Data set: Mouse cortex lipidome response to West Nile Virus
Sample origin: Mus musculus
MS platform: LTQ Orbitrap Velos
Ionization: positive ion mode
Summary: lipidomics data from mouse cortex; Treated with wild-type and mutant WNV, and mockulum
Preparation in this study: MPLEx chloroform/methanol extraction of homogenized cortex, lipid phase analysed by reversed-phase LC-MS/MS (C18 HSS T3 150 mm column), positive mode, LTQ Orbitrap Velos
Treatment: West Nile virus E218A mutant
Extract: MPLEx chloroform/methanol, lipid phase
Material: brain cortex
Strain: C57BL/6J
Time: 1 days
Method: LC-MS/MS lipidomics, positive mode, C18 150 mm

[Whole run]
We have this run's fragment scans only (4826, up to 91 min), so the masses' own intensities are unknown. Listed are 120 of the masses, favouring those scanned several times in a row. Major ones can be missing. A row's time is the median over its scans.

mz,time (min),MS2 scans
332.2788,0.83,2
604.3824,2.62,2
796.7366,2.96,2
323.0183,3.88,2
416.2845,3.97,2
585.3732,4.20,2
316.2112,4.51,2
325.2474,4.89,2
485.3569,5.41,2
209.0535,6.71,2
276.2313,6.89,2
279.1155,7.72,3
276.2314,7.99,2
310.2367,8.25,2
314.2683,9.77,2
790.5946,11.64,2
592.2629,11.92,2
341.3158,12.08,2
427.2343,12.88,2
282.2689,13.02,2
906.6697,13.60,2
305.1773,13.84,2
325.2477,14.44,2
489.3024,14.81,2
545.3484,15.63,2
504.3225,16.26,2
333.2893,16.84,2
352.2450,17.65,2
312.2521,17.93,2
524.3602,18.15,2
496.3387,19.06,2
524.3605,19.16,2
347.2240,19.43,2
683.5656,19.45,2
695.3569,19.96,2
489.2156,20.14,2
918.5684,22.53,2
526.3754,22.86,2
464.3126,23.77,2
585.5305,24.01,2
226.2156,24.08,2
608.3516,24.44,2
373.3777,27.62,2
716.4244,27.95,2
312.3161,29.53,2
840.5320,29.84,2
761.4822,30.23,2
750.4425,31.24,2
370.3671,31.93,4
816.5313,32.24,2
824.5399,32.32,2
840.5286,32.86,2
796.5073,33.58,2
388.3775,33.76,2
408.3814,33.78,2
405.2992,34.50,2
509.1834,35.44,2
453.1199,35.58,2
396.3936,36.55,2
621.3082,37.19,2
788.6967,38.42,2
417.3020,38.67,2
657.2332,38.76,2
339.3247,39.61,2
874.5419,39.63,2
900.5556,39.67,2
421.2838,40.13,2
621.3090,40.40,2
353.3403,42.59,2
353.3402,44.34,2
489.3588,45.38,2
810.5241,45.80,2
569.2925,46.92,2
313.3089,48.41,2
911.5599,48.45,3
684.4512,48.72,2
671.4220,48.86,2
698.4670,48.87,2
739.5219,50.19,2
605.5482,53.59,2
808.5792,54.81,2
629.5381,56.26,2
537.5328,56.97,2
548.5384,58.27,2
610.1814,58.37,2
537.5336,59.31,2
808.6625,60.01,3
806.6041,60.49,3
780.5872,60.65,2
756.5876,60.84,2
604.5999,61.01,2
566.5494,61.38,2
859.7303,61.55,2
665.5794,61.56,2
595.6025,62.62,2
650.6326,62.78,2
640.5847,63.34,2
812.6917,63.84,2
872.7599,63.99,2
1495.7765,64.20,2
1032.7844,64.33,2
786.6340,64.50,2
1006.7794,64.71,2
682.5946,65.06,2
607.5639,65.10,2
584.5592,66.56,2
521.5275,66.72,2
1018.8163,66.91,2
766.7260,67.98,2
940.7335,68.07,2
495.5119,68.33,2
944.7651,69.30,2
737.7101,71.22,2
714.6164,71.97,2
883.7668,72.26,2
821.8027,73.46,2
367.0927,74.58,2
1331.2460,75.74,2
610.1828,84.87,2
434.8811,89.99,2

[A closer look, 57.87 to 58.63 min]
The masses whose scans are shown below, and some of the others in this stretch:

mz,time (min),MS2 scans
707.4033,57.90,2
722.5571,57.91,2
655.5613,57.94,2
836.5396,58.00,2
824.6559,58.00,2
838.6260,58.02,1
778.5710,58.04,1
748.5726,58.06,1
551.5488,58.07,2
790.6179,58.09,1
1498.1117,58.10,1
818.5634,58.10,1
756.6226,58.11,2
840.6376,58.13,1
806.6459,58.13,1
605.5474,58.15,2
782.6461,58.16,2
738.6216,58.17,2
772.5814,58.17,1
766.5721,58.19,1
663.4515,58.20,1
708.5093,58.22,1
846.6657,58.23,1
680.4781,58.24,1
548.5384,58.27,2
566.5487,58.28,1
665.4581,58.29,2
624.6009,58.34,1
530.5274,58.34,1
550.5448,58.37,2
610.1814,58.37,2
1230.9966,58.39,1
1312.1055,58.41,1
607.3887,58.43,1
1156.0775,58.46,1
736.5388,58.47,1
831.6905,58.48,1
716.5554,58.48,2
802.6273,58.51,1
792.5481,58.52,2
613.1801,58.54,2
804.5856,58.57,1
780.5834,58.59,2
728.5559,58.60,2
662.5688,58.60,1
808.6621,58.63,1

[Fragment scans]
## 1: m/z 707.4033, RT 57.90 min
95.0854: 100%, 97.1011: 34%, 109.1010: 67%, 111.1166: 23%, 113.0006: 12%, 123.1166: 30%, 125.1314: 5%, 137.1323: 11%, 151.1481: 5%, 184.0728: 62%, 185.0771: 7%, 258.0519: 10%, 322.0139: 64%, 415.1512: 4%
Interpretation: Fragments with one fitting formula: 137.1323 C10H17+, 123.1166 C9H15+, 111.1166 C8H15+, 109.1010 C8H13+, 97.1011 C7H13+, 95.0854 C7H11+. No formula scored well. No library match.

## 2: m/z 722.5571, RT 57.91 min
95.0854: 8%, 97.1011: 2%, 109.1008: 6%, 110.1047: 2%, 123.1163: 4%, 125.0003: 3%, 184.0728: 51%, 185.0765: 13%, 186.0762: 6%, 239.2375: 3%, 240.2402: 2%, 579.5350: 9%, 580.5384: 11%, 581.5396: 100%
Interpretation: Ion formula probably C39H79NO8P+. What was isolated is the M+2 isotope of that ion. Estimated probability 0.67.

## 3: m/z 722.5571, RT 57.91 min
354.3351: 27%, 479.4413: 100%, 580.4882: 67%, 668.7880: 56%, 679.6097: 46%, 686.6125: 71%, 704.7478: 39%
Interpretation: Ion formula probably C39H79NO8P+. What was isolated is the M+2 isotope of that ion.

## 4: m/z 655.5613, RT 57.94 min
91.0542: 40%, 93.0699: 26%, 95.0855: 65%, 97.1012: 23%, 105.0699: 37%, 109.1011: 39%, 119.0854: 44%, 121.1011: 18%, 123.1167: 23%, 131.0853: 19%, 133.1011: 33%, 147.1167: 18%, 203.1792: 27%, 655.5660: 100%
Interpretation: Ion C43H75O4+, likely [M+H-H2O]+ of C43H76O5; structure open. Estimated probability 0.97. Class: Glycerolipids.
Fragment ions: m/z 655.5660 C43H75O4+ precursor; m/z 203.1792 C15H23+; m/z 147.1167 C11H15+; m/z 133.1011 C10H13+; m/z 131.0853 C10H11+; m/z 123.1167 C9H15+; m/z 121.1011 C9H13+; m/z 119.0854 C9H11+; m/z 109.1011 C8H13+; m/z 105.0699 C8H9+; m/z 97.1012 C7H13+; m/z 95.0855 C7H11+; m/z 93.0699 C7H9+; m/z 91.0542 C7H7+

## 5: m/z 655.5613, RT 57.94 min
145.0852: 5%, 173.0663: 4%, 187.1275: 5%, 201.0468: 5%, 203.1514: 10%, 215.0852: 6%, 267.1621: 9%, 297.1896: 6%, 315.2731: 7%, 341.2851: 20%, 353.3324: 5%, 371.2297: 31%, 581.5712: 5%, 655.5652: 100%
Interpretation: Composition C43H75O4+; not identified further. This scan alone may not settle the call.

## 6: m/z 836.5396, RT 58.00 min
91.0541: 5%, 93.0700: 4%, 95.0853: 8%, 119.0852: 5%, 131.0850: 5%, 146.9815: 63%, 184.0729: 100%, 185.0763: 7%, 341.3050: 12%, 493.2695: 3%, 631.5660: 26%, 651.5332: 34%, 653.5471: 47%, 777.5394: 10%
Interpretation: Tentatively the lipid PS 40:6 (C46H78NO10P, [M+H]+). Estimated probability 0.56.
Fragment ions: m/z 777.5394 C45H78O8P+ (CHNO2 lost); m/z 653.5471 C43H73O4+; m/z 631.5660 C41H75O4+; m/z 341.3050 C21H41O3+; m/z 184.0729 C5H15NO4P+; m/z 131.0850 C10H11+; m/z 119.0852 C9H11+; m/z 95.0853 C7H11+; m/z 93.0700 C7H9+; m/z 91.0541 C7H7+

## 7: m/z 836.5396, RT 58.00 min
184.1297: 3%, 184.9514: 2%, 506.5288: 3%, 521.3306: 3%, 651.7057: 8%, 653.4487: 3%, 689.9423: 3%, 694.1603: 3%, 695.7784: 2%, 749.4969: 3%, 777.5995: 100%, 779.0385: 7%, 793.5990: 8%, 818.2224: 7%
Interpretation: Ion formula probably C46H79NO10P+. This scan alone may not settle the call.

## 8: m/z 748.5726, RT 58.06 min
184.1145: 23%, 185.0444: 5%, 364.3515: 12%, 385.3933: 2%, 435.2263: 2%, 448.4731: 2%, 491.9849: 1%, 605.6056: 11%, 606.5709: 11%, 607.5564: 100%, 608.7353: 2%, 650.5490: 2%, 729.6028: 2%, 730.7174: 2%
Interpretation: Tentatively the lipid PC 33:1 (C41H80NO8P, [M+H]+). What was isolated is the M+2 isotope of that ion. Estimated probability 0.52.

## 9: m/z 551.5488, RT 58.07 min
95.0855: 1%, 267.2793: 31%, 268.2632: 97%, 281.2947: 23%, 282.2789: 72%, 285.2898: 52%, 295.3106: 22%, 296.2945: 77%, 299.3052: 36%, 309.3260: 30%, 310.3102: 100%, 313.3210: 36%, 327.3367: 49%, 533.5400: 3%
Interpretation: [M+H]+ of C35H70N2O2; a weak lead is N-[2-(hexadecanoylamino)ethyl]heptadecanamide, CCCCCCCCCCCCCCCCC(=O)NCCNC(=O)CCCCCCCCCCCCCCC or something close to it. Estimated probability 0.56.
Fragment ions: m/z 327.3367 C20H43N2O+; m/z 313.3210 C19H41N2O+; m/z 310.3102 C20H40NO+; m/z 309.3260 C20H41N2+; m/z 299.3052 C18H39N2O+; m/z 296.2945 C19H38NO+; m/z 295.3106 C19H39N2+; m/z 285.2898 C17H37N2O+; m/z 282.2789 C18H36NO+; m/z 281.2947 C18H37N2+; m/z 268.2632 C17H34NO+; m/z 267.2793 C17H35N2+

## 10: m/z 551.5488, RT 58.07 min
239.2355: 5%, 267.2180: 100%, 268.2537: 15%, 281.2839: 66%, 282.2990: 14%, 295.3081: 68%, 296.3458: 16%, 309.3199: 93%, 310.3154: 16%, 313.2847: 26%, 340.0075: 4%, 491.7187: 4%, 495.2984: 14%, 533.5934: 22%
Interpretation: Composition C35H71N2O2+; not identified further. This scan alone may not settle the call.

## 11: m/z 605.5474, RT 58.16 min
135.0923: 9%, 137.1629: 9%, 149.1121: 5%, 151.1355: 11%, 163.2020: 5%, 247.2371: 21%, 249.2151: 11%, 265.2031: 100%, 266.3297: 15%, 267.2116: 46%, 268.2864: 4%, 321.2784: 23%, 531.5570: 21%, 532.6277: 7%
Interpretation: Composition C39H73O4+; not identified further. This scan alone may not settle the call.

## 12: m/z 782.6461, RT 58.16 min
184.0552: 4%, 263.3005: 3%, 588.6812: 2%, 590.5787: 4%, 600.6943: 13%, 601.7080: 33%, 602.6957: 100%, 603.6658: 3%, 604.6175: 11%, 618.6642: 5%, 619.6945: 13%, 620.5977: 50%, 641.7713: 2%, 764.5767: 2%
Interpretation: Ion formula probably C46H88NO8+. This scan alone may not settle the call. Much of the strong signal is not assigned to this ion.

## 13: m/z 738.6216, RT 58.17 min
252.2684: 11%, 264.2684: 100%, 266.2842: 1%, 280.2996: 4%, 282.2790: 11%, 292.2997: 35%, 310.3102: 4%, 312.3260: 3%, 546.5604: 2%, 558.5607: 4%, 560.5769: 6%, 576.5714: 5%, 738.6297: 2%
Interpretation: Ion C44H84NO7+, likely [M+H-H2O]+ of C44H85NO8; structure open. Estimated probability 0.97. Class: Sphingolipids.
Fragment ions: m/z 738.6297 C44H84NO7+ precursor; m/z 576.5714 C38H74NO2+; m/z 560.5769 C38H74NO+; m/z 292.2997 C20H38N+; m/z 282.2790 C18H36NO+; m/z 264.2684 C18H34N+; m/z 252.2684 C17H34N+

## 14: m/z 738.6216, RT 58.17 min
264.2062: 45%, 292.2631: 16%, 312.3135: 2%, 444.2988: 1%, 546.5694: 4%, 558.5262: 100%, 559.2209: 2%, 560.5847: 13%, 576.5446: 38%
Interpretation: Tentatively the lipid HexCer 38:1;O2 (C44H85NO8, [M+H-H2O]+). This scan alone may not settle the call. Estimated probability 0.67.
Fragment ions: m/z 558.5262 C37H68NO2+; m/z 292.2631 C19H34NO+

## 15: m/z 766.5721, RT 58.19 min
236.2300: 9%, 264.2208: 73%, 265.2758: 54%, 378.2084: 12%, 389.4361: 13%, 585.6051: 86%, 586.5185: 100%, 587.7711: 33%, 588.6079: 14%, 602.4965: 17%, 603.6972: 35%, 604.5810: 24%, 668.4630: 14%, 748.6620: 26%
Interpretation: Tentatively the lipid PC 36:3 (C44H82NO8P, [M+H-H2O]+). Estimated probability 0.64.
Fragment ions: m/z 668.4630 C37H67NO7P+ (C7H14 lost); m/z 588.6079 C40H78NO+; m/z 586.5185 C38H68NO3+

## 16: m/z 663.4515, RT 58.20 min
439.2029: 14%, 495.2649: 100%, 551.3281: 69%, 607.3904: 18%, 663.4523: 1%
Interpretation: [M+H]+ of C42H63O4P, probably Tris(2,4-di-tert-butylphenyl)phosphate, CC(C)(C)c1ccc(OP(=O)(Oc2ccc(C(C)(C)C)cc2C(C)(C)C)Oc2ccc(C(C)(C)C)cc2C(C)(C)C)c(C(C)(C)C)c1. Estimated probability 0.80. Class: Organic phosphoric acids and derivatives.
Fragment ions: m/z 663.4523 C42H64O4P+ precursor; m/z 607.3904 C38H56O4P+ (C4H8 lost); m/z 551.3281 C34H48O4P+; m/z 495.2649 C30H40O4P+; m/z 439.2029 C26H32O4P+
Ranked candidates for C42H63O4P [M+H]+: Tris(2,4-di-tert-butylphenyl)phosphate, CC(C)(C)c1ccc(OP(=O)(Oc2ccc(C(C)(C)C)cc2C(C)(C)C)Oc2ccc(C(C)(C)C)cc2C(C)(C)C)c(C(C)(C)C)c1, p=80%; tris(3,5-ditert-butylphenyl) phosphate, CC(C)(C)c1cc(OP(=O)(Oc2cc(C(C)(C)C)cc(C(C)(C)C)c2)Oc2cc(C(C)(C)C)cc(C(C)(C)C)c2)cc(C(C)(C)C)c1, p=4%; none of these, p=16%

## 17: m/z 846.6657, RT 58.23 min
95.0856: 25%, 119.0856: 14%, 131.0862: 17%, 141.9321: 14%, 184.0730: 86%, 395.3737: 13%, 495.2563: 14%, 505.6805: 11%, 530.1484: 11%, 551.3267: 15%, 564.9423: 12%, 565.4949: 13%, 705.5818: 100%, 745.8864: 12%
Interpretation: Fragments with one fitting formula: 131.0862 C10H11+, 119.0856 C9H11+, 95.0856 C7H11+. No formula scored well. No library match.

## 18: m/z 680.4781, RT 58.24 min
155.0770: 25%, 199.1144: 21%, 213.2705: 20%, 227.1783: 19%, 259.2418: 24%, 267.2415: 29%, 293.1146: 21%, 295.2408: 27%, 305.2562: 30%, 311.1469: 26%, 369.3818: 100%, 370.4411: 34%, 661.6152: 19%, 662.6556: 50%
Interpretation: Ion formula probably C42H67NO4P+. This ion alone may not settle the call.

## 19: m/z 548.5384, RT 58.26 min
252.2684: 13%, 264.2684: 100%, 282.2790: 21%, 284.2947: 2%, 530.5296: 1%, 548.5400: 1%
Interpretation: Lipid: Cer 18:1;O2/18:0 (C36H71NO3, [M+H-H2O]+).
Fragment ions: m/z 548.5400 C36H70NO2+ precursor; m/z 282.2790 C18H36NO+; m/z 264.2684 C18H34N+; m/z 252.2684 C17H34N+

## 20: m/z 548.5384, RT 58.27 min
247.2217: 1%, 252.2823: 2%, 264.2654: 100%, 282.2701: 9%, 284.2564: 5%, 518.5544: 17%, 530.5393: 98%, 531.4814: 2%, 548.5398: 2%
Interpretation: Composition C36H70NO2+; not identified further. Much of the strong signal is not assigned to this ion.

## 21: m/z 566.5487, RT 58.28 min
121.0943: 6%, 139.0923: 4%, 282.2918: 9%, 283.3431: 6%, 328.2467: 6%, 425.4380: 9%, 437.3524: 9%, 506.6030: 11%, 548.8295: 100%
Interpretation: Composition C36H72NO3+; not identified further. This scan alone may not settle the call.

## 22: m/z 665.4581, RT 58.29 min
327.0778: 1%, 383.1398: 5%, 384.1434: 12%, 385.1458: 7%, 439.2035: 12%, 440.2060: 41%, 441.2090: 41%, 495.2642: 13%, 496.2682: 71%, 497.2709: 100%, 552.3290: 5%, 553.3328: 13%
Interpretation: Ion formula probably C42H64O4P+. What was isolated is the M+2 isotope of that ion.

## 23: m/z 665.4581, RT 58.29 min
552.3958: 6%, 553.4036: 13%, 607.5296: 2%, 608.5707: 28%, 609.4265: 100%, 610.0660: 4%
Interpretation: Composition C42H64O4P+; not identified further. What was isolated is the M+2 isotope of that ion.

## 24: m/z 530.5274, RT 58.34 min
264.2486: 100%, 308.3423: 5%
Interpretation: Ion formula probably C36H68NO+. This ion alone may not settle the call.

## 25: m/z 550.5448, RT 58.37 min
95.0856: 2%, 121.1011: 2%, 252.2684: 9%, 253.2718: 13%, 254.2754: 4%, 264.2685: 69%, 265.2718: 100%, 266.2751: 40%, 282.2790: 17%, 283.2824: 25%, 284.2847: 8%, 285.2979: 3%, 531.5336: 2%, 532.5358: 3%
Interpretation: Composition C36H70NO2+; not identified further. What was isolated is the M+2 isotope of that ion.

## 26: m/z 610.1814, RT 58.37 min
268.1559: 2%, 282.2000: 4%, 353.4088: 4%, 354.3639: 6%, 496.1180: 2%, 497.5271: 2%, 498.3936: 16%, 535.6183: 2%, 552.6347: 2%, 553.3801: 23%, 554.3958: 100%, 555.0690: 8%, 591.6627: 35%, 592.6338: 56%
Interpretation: Reads as siloxane background ion. This scan alone may not settle the call. Estimated probability 0.93.

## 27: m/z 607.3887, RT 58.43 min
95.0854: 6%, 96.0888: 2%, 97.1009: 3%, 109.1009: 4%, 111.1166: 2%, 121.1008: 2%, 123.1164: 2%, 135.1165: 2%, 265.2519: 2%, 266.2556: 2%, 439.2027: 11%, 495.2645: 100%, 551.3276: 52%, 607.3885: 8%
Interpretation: Ion C38H56O4P+, likely [M+H]+ of C38H55O4P; structure open. Estimated probability 0.80.
Fragment ions: m/z 607.3885 C38H56O4P+ precursor; m/z 551.3276 C34H48O4P+ (C4H8 lost); m/z 495.2645 C30H40O4P+; m/z 439.2027 C26H32O4P+; m/z 95.0854 C7H11+
Ranked candidates for C38H55O4P [M+H]+: CC(C)(C)c1ccc(OP(=O)(Oc2ccc(C(C)(C)C)cc2C(C)(C)C)Oc2ccc(C(C)(C)C)cc2C(C)(C)C)cc1 (in silico), p=15%; (2-tert-butylphenyl) bis(2,4-ditert-butylphenyl) phosphate, CC(C)(C)c1ccc(OP(=O)(Oc2ccccc2C(C)(C)C)Oc2ccc(C(C)(C)C)cc2C(C)(C)C)c(C(C)(C)C)c1, p=6%; none of these, p=79%

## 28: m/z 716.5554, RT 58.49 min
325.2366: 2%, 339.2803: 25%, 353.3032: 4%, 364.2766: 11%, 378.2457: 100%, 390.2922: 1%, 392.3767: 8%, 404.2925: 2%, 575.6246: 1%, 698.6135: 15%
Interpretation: Ion C40H79NO7P+, likely [M+H]+ of C40H78NO7P; structure open. Estimated probability 0.93. Class: Glycerophospholipids. This scan alone may not settle the call.

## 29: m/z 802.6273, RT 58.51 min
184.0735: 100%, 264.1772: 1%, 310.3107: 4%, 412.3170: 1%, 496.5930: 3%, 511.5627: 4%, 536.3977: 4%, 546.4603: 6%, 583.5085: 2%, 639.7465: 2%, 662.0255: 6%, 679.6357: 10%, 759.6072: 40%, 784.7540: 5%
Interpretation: Level 3: PC 37:1 | C45H88NO8P | [M+H]+.
Fragment ions: m/z 184.0735 C5H15NO4P+

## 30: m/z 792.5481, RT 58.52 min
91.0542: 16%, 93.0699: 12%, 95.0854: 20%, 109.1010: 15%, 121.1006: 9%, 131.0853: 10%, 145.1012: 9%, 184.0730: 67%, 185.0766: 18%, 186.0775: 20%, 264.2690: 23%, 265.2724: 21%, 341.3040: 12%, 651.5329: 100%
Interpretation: Composition C45H79NO8P+; not identified further. Estimated probability 0.92. Class: Glycerophospholipids. This scan alone may not settle the call.
Fragment ions: m/z 651.5329 C43H71O4+; m/z 341.3040 C21H41O3+; m/z 264.2690 C18H34N+; m/z 184.0730 C5H15NO4P+; m/z 145.1012 C11H13+; m/z 131.0853 C10H11+; m/z 121.1006 C9H13+; m/z 109.1010 C8H13+; m/z 95.0854 C7H11+; m/z 93.0699 C7H9+; m/z 91.0542 C7H7+

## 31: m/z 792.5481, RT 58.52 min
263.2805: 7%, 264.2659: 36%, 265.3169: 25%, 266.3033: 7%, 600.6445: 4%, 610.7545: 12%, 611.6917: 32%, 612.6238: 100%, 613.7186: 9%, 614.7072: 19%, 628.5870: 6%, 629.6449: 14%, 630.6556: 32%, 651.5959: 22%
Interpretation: Composition C45H79NO8P+; not identified further. This scan alone may not settle the call. Much of the strong signal is not assigned to this ion.

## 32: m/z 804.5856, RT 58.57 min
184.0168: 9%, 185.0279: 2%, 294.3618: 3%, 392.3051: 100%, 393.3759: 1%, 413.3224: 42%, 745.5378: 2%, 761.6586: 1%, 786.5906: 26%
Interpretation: Ion formula probably C47H83NO7P+. This scan alone may not settle the call. Estimated probability 0.70.

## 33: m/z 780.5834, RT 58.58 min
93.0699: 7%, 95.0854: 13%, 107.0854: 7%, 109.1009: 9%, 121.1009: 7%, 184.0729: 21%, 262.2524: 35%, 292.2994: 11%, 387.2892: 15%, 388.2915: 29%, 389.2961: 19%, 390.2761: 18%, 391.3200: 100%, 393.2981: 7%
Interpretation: Fragments with one fitting formula: 121.1009 C9H13+, 109.1009 C8H13+, 107.0854 C8H11+, 95.0854 C7H11+, 93.0699 C7H9+. No formula scored well. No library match. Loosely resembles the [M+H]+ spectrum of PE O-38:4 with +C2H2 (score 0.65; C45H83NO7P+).

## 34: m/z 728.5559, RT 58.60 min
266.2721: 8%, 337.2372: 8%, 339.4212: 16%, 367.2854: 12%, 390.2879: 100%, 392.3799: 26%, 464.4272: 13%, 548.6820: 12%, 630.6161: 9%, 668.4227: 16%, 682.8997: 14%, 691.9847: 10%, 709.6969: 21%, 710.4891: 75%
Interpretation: Ion formula probably C41H79NO7P+. This scan alone may not settle the call.

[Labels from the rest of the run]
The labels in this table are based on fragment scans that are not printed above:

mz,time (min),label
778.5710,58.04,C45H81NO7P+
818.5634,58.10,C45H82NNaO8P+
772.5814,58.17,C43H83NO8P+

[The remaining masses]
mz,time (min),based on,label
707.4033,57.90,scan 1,unlabelled
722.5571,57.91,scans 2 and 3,perhaps an isotope peak of C39H79NO8P+
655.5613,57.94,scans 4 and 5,probably C43H76O5 [M+H-H2O]+
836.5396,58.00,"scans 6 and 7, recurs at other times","tentatively PS 40:6, C46H78NO10P [M+H]+ (perhaps background, or a peak's tail)"
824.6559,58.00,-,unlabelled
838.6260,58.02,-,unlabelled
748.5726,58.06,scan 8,perhaps an isotope peak of C41H81NO8P+
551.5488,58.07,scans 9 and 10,"tentatively N-[2-(hexadecanoylamino)ethyl]heptadecanamide or an isomer, C35H70N2O2 [M+H]+, usually a lab contaminant"
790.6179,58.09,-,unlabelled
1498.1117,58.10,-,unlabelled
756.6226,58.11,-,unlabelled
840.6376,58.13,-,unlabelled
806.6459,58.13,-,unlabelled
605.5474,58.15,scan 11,probably C39H73O4+
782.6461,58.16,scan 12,tentatively C46H88NO8+ (the spectrum may be mixed)
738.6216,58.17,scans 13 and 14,"tentatively HexCer 38:1;O2, C44H85NO8 [M+H-H2O]+"
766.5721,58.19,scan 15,"tentatively PC 36:3, C44H82NO8P [M+H-H2O]+"
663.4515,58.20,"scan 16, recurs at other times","likely Tris(2,4-di-tert-butylphenyl)phosphate, C42H63O4P [M+H]+, usually a lab contaminant (perhaps background, or a peak's tail)"
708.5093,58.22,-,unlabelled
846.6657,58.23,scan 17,unlabelled
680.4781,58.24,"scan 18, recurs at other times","tentatively C42H67NO4P+ (perhaps background, or a peak's tail)"
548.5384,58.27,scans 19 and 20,"Cer 18:1;O2/18:0, C36H71NO3 [M+H-H2O]+"
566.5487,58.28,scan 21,probably C36H72NO3+
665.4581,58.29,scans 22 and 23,perhaps an isotope peak of C42H64O4P+
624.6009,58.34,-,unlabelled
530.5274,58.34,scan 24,tentatively C36H68NO+
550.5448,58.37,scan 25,perhaps an isotope peak of C36H70NO2+
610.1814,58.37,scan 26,probably a siloxane background ion
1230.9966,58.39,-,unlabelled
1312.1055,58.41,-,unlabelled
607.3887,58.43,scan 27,probably C38H55O4P [M+H]+
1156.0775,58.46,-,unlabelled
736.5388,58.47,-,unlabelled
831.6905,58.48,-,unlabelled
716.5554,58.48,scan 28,probably C40H78NO7P [M+H]+
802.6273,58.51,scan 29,"PC 37:1, C45H88NO8P [M+H]+"
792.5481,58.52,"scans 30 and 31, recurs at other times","probably C45H79NO8P+ (perhaps background, or a peak's tail)"
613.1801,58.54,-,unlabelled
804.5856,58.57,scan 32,tentatively C47H83NO7P+
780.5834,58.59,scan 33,unlabelled
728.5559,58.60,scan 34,tentatively C41H79NO7P+
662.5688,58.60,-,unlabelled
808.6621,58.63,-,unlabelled